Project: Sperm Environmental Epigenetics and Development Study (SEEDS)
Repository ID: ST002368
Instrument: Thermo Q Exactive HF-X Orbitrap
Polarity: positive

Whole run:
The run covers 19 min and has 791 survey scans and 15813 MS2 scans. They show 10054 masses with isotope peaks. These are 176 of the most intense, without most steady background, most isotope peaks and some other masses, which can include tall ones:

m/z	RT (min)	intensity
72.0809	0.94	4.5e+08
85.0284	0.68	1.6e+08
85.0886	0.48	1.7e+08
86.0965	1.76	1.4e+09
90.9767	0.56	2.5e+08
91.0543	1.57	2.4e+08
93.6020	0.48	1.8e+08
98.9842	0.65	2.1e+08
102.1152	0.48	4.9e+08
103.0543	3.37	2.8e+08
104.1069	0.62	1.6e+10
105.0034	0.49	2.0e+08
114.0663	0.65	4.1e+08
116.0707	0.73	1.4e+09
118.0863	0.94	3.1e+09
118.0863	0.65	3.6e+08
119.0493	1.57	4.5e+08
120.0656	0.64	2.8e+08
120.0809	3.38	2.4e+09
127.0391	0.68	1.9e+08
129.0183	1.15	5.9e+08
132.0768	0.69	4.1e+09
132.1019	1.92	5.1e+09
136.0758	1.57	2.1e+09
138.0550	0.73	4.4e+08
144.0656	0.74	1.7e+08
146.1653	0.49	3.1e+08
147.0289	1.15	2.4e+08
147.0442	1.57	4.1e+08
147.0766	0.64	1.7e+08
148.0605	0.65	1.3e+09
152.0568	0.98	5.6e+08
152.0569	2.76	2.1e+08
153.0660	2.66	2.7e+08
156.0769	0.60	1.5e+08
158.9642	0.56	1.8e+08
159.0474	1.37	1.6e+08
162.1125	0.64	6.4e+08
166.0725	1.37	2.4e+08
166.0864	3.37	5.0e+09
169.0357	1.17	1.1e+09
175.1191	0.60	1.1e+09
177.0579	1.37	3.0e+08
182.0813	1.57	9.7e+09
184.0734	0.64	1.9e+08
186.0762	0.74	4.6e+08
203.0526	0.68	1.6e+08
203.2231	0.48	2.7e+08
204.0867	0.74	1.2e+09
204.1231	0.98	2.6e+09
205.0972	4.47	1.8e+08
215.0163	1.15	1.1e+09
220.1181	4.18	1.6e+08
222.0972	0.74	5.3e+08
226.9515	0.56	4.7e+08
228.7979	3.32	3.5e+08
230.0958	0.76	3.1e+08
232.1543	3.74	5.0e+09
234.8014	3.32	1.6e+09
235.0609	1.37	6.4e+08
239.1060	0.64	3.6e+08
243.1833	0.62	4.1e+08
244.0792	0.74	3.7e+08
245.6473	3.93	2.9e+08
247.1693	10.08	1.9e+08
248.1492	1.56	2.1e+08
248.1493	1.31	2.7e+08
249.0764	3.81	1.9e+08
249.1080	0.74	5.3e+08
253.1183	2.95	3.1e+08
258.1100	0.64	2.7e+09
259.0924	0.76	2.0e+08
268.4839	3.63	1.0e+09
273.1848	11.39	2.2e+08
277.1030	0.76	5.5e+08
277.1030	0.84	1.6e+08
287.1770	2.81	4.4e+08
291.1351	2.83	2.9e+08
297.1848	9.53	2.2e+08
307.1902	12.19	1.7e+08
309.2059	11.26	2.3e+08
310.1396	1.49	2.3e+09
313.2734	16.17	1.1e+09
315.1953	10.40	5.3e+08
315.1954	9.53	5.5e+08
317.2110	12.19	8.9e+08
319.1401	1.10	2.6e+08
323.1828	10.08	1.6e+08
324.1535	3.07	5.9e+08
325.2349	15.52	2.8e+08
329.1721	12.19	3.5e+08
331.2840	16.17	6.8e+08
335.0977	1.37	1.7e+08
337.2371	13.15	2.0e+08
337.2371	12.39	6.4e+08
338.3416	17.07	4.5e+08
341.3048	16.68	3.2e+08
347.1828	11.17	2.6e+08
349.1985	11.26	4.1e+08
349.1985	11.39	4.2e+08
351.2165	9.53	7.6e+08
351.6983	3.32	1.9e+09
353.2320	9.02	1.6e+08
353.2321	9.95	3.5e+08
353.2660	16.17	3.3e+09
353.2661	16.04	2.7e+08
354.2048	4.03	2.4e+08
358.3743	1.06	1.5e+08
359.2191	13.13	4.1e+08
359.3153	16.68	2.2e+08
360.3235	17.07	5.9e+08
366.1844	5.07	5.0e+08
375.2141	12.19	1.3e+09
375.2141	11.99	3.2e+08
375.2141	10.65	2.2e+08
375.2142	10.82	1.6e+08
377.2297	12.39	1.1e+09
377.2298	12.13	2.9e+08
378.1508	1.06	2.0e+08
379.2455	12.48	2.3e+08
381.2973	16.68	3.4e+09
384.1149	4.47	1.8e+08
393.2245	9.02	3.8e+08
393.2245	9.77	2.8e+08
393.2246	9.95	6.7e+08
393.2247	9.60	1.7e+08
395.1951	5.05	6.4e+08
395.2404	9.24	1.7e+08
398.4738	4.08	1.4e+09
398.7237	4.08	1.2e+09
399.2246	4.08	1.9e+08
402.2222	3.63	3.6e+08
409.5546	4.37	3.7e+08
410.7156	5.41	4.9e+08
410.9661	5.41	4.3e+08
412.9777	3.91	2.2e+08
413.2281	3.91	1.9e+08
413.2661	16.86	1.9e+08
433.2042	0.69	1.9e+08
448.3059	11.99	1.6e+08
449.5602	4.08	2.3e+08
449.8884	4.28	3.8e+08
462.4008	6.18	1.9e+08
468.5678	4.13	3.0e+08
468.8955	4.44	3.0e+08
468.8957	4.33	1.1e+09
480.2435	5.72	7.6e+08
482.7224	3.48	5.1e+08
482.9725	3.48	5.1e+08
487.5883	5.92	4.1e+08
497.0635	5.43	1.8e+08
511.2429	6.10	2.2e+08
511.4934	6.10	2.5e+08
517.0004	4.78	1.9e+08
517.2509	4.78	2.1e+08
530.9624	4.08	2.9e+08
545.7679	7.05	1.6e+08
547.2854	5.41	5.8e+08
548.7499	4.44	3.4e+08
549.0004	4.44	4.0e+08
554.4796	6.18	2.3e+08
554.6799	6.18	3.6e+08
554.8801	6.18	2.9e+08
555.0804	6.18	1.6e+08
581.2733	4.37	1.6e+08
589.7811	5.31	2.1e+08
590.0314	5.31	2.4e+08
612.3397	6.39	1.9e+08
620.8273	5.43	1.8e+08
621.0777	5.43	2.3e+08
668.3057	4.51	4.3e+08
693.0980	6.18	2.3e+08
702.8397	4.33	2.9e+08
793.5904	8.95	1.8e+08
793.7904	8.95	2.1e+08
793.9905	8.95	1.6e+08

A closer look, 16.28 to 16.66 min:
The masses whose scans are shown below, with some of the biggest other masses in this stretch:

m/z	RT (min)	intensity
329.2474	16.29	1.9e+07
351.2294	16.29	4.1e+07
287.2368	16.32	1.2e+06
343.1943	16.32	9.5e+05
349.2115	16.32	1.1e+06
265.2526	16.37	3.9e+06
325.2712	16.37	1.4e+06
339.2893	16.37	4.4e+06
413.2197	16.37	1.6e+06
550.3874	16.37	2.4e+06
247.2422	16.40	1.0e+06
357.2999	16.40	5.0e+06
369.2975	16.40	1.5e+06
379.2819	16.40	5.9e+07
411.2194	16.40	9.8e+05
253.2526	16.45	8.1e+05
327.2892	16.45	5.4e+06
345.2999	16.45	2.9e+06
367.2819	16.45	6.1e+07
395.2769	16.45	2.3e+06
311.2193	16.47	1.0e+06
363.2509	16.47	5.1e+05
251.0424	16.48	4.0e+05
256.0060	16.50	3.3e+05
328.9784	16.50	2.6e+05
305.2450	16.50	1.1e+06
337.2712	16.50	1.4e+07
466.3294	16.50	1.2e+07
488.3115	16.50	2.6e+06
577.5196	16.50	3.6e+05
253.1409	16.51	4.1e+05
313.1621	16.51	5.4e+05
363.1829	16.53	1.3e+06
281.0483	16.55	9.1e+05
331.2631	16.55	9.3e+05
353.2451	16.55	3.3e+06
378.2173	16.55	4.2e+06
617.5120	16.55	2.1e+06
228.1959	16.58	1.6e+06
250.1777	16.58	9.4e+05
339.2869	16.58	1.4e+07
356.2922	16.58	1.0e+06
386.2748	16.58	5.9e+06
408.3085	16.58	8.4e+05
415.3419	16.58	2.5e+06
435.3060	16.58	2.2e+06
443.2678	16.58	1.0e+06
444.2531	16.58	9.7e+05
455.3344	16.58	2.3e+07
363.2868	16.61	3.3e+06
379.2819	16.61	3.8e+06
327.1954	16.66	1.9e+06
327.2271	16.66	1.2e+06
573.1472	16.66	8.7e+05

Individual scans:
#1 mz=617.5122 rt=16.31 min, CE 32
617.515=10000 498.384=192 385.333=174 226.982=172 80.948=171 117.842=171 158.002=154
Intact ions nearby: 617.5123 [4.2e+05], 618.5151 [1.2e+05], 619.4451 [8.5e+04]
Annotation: Tentative composition C37H70NaO5+. This scan alone may not settle the call.

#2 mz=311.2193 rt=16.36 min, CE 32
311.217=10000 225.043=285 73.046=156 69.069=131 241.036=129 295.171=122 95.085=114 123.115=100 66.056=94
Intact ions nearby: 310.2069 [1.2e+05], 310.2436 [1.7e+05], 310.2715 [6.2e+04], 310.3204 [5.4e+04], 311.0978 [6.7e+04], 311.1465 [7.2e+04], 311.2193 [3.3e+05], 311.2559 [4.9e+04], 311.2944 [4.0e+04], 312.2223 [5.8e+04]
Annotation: Reads as siloxane background ion. This scan alone may not settle the call. Estimated probability 0.93.

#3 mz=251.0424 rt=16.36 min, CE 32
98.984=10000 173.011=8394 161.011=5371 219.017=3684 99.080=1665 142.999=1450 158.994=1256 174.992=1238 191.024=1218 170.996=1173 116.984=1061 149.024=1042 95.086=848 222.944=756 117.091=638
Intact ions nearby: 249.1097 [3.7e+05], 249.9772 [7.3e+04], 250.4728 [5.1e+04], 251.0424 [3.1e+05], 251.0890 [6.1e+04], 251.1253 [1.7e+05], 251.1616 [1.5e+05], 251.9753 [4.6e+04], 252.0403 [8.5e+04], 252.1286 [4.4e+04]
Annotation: Reads as metal adduct ion. Estimated probability 0.53. The spectrum may be mixed.

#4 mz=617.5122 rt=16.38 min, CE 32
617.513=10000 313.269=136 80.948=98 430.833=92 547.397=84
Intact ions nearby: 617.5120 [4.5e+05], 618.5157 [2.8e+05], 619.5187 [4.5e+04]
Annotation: Tentative composition C37H70NaO5+. This scan alone may not settle the call.

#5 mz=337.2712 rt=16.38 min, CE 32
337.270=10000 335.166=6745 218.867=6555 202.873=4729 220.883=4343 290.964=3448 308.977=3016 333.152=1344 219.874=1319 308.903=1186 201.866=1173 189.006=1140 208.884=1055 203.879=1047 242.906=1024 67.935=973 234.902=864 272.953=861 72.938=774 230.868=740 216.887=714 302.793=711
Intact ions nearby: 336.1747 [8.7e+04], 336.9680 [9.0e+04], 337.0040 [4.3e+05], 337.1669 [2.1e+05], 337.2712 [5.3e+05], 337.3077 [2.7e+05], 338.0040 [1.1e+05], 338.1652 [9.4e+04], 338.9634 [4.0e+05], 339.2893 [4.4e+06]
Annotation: No confident match or formula. The spectrum may be mixed.

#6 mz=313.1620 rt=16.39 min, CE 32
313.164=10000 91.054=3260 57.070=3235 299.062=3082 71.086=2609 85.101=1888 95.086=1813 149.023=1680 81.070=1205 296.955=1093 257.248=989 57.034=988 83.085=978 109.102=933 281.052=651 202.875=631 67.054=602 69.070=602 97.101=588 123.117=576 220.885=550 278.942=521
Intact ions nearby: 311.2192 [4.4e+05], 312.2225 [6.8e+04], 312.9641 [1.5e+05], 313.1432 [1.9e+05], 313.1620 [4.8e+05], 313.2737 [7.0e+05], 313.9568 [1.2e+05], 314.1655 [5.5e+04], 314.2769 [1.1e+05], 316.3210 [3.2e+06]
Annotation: Fragments with one fitting formula: 95.086 C7H11+, 91.054 C7H7+, 85.101 C6H13+, 71.086 C5H11+, 57.070 C4H9+. Possible markers: 91.054 (benzyl or tropylium). The spectrum may be mixed.

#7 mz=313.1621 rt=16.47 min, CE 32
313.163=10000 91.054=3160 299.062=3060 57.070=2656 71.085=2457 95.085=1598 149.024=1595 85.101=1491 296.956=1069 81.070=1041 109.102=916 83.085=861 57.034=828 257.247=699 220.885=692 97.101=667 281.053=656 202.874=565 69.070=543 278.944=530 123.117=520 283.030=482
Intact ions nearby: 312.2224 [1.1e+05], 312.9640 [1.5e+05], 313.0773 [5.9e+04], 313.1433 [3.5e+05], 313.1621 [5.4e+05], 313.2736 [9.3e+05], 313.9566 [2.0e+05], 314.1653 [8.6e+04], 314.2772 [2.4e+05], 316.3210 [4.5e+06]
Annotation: Fragments with one fitting formula: 95.085 C7H11+, 91.054 C7H7+, 85.101 C6H13+, 71.085 C5H11+, 57.070 C4H9+. Possible markers: 91.054 (benzyl or tropylium). The spectrum may be mixed.

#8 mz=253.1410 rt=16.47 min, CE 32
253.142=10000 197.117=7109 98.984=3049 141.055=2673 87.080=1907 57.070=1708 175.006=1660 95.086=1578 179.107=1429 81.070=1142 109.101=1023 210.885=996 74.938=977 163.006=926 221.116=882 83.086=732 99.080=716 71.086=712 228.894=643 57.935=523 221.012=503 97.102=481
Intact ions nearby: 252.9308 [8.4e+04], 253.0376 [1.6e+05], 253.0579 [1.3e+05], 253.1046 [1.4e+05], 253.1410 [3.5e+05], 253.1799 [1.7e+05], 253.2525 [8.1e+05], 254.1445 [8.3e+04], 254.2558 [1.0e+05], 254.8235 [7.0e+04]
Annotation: Fragments: 197.117 C11H17O3+, 179.107 C11H15O2+, 141.055 C7H9O3+, 95.086 C7H11+, 87.080 C5H11O+, 57.070 C4H9+. Tentative composition C12H22NaO4+. Estimated probability 0.64. The spectrum may be mixed.
Ranked candidates for C12H22O4 [M+Na]+: 40% Dodecanedioic acid, O=C(O)CCCCCCCCCCC(=O)O | 60% other

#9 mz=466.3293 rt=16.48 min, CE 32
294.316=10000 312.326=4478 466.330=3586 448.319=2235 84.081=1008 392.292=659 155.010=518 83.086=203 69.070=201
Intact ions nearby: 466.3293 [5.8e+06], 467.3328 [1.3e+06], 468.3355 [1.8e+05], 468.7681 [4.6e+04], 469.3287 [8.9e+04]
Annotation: Ion C23H49NO6P+, likely [M+H]+ of C23H48NO6P; structure open. Estimated probability 0.97. Class: Glycerophospholipids.

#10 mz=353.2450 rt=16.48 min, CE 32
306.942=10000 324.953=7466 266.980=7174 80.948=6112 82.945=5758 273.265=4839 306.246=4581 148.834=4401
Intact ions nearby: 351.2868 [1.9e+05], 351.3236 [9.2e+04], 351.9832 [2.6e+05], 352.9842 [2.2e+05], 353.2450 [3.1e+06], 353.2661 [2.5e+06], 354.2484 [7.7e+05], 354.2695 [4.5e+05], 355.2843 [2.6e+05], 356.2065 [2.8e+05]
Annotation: Composition C22H34NaO2+; not identified further. Another ion of the same compound would help confirm this.

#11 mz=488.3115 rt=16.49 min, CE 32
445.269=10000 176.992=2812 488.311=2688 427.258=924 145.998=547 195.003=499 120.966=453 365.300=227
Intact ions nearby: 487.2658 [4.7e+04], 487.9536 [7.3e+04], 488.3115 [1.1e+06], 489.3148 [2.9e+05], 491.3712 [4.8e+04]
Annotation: Comes out with scan 9, and together they fit one molecule, C23H48NO6P, as [M+H]+ there and [M+Na]+ here. Assigned ions: 445.269 C21H43NaO6P+, 427.258 C21H41NaO5P+, 176.992 C3H7NaO5P+. Probably LPE O-18:1, C23H48NO6P, as [M+Na]+. Estimated probability 0.72.

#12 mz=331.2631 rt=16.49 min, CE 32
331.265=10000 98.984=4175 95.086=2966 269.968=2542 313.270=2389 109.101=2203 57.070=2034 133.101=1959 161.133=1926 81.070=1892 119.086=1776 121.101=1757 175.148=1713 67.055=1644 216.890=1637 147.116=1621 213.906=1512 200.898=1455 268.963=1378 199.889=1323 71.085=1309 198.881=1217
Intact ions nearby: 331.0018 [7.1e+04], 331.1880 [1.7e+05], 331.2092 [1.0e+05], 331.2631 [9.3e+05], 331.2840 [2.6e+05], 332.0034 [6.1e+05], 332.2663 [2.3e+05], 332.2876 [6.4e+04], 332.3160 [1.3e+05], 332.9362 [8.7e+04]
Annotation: Fragments: 109.101 C8H13+, 95.086 C7H11+, 57.070 C4H9+. Tentative composition C22H35O2+. Estimated probability 0.53. The spectrum may be mixed.

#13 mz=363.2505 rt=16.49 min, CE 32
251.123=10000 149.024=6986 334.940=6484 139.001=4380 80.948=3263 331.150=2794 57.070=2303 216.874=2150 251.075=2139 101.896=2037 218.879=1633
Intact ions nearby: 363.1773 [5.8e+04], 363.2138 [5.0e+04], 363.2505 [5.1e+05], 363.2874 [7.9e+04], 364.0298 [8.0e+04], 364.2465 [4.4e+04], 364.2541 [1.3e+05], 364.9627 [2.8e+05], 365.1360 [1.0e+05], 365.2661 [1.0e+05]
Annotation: Tentative composition C20H36NaO4+. The call may need more than this one scan.

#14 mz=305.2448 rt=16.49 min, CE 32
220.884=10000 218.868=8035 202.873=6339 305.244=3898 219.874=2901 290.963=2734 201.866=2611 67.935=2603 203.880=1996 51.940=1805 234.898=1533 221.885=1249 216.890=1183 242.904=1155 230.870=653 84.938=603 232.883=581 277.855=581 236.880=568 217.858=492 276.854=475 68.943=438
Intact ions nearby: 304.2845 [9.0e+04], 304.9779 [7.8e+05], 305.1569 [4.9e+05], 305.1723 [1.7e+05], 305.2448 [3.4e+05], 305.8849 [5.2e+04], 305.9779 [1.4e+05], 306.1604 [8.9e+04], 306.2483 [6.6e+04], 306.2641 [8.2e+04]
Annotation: Composition C18H34NaO2+; not identified further. Another ion of the same compound would help confirm this. Some main peaks are unassigned, so the spectrum may be mixed. The spectrum may be mixed.

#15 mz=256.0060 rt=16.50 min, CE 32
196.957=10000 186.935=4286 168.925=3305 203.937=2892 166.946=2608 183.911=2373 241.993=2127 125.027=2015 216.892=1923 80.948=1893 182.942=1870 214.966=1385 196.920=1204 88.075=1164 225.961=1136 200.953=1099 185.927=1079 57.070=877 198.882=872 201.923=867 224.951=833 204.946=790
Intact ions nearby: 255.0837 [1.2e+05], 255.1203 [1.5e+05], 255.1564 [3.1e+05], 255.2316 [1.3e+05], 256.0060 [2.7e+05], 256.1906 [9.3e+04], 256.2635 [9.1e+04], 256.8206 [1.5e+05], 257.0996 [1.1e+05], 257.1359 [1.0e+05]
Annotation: Reads as inorganic or metal-containing ion. Estimated probability 0.80.

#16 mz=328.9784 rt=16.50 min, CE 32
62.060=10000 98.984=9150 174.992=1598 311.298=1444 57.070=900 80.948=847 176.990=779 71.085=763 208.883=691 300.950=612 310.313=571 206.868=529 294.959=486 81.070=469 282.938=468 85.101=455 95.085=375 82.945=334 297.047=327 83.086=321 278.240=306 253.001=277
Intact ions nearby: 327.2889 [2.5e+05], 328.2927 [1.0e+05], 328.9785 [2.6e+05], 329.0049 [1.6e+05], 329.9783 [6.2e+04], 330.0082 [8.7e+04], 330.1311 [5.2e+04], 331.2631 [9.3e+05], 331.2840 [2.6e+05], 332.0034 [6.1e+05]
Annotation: Fragments with one fitting formula: 71.085 C5H11+, 62.060 C2H8NO+, 57.070 C4H9+. The spectrum may be mixed.

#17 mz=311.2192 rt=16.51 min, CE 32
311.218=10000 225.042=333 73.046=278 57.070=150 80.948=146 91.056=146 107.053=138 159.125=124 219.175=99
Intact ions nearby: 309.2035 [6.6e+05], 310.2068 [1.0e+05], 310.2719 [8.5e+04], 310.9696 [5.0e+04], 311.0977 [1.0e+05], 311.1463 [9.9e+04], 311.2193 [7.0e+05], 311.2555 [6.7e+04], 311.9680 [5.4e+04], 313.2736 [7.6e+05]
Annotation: Reads as siloxane background ion. Estimated probability 0.95.

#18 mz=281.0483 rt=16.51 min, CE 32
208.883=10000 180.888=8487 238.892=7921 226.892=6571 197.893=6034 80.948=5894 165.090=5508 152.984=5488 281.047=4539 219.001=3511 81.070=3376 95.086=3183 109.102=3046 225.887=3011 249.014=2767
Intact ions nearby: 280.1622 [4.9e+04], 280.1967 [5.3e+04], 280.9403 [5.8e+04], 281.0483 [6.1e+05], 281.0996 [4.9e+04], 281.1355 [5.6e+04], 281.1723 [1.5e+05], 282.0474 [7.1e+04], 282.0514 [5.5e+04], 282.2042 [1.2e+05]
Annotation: Reads as inorganic or metal-containing ion. Estimated probability 0.80.

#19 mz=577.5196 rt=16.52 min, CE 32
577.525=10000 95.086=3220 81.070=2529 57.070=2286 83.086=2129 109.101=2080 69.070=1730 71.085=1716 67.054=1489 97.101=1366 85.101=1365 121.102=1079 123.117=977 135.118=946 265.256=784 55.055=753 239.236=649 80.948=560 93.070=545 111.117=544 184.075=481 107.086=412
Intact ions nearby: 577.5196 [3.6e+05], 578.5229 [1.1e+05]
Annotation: Fragments: 95.086 C7H11+, 81.070 C6H9+, 57.070 C4H9+. [M+H-H2O]+ of DG 34:1, C37H70O5; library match, given at the level the spectrum supports.

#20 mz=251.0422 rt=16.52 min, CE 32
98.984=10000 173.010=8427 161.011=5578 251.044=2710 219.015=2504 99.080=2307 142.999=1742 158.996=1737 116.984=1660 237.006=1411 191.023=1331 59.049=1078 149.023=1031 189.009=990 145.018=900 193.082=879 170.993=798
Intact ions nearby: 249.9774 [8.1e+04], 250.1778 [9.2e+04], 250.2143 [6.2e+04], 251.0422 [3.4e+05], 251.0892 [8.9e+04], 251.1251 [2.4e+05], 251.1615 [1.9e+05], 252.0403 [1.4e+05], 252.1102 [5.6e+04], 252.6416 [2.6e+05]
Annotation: Reads as metal adduct ion. Estimated probability 0.53. The spectrum may be mixed.

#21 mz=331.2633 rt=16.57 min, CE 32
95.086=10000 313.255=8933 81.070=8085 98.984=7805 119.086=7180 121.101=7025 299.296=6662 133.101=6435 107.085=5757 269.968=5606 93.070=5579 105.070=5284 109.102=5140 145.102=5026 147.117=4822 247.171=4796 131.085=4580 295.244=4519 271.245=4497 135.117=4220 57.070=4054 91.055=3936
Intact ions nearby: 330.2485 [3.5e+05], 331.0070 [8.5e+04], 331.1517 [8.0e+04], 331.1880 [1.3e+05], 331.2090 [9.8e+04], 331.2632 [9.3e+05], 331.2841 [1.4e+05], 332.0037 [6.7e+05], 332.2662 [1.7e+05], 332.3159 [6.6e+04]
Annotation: Fragment formulas: 121.101 C9H13+, 119.086 C9H11+, 95.086 C7H11+, 81.070 C6H9+. Composition C22H35O2+; not identified further. Estimated probability 1.00.

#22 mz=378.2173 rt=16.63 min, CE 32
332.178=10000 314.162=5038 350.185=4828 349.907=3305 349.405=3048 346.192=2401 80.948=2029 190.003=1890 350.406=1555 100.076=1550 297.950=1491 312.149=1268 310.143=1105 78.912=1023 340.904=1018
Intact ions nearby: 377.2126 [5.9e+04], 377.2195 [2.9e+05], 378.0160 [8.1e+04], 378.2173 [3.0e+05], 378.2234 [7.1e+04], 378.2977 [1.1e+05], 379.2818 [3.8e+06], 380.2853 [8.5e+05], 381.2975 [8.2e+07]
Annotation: Neutral losses: CH4O to 346.192. Fragments with one fitting formula: 100.076 C5H10NO+.

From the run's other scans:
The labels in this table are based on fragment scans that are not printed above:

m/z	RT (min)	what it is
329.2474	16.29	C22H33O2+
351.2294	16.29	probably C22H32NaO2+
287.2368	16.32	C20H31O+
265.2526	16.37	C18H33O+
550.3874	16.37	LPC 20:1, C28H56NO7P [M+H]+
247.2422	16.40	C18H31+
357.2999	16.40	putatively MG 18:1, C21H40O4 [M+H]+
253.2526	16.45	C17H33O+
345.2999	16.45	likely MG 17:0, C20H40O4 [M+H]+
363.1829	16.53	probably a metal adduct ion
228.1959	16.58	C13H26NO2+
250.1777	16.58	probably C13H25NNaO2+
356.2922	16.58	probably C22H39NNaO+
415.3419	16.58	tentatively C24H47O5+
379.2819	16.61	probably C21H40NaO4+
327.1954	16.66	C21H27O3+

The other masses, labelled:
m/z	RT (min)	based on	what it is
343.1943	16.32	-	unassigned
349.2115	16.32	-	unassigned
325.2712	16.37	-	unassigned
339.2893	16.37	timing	probably [M+H-H2O]+ of the molecule that gives 357.2999 (putatively MG 18:1)
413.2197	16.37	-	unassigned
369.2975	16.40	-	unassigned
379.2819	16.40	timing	probably [M+Na]+ of the molecule that gives 357.2999 (putatively MG 18:1)
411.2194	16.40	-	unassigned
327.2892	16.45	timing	probably [M+H-H2O]+ of the molecule that gives 345.2999 (likely MG 17:0)
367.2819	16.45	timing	probably [M+Na]+ of the molecule that gives 345.2999 (likely MG 17:0)
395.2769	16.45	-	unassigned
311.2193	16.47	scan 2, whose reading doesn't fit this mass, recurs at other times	unassigned (perhaps background, or a peak's tail)
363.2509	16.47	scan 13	tentatively C20H36NaO4+
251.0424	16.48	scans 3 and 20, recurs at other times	probably a metal adduct ion (perhaps background, or a peak's tail)
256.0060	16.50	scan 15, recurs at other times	probably an inorganic or metal-containing ion (perhaps background, or a peak's tail)
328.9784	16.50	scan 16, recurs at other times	unassigned (perhaps background, or a peak's tail)
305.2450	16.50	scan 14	probably C18H34NaO2+ (the spectrum may be mixed)
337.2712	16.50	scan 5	unassigned
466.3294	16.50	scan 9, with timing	probably [M+H]+ of the molecule that gives 488.3115 (likely LPE O-18:1)
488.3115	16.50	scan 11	likely LPE O-18:1, C23H48NO6P [M+Na]+
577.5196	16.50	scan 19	putatively DG 34:1, C37H70O5 [M+H-H2O]+
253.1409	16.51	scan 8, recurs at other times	tentatively C12H22NaO4+ (the spectrum may be mixed) (perhaps background, or a peak's tail)
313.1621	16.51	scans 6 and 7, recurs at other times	unassigned (perhaps background, or a peak's tail)
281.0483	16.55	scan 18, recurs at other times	probably an inorganic or metal-containing ion (perhaps background, or a peak's tail)
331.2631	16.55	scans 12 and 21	tentatively C22H35O2+ (the spectrum may be mixed)
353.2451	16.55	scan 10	probably C22H34NaO2+
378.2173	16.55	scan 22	unassigned
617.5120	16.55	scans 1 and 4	tentatively C37H70NaO5+
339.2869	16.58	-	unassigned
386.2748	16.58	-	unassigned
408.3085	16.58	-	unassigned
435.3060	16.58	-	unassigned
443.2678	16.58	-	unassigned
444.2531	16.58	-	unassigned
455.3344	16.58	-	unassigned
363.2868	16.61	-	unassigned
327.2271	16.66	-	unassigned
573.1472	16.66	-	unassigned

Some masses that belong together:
- At 16.40 min, 3 masses probably come from one molecule, putatively MG 18:1 (C21H40O4): 357.2999 [M+H]+, 379.2819 [M+Na]+ and 339.2893 [M+H-H2O]+.
- At 16.45 min, 3 masses probably come from one molecule, likely MG 17:0 (C20H40O4): 345.2999 [M+H]+, 367.2819 [M+Na]+ and 327.2892 [M+H-H2O]+.
- At 16.50 min, 2 masses probably come from one molecule, likely LPE O-18:1 (C23H48NO6P): 488.3115 [M+Na]+ and 466.3294 [M+H]+.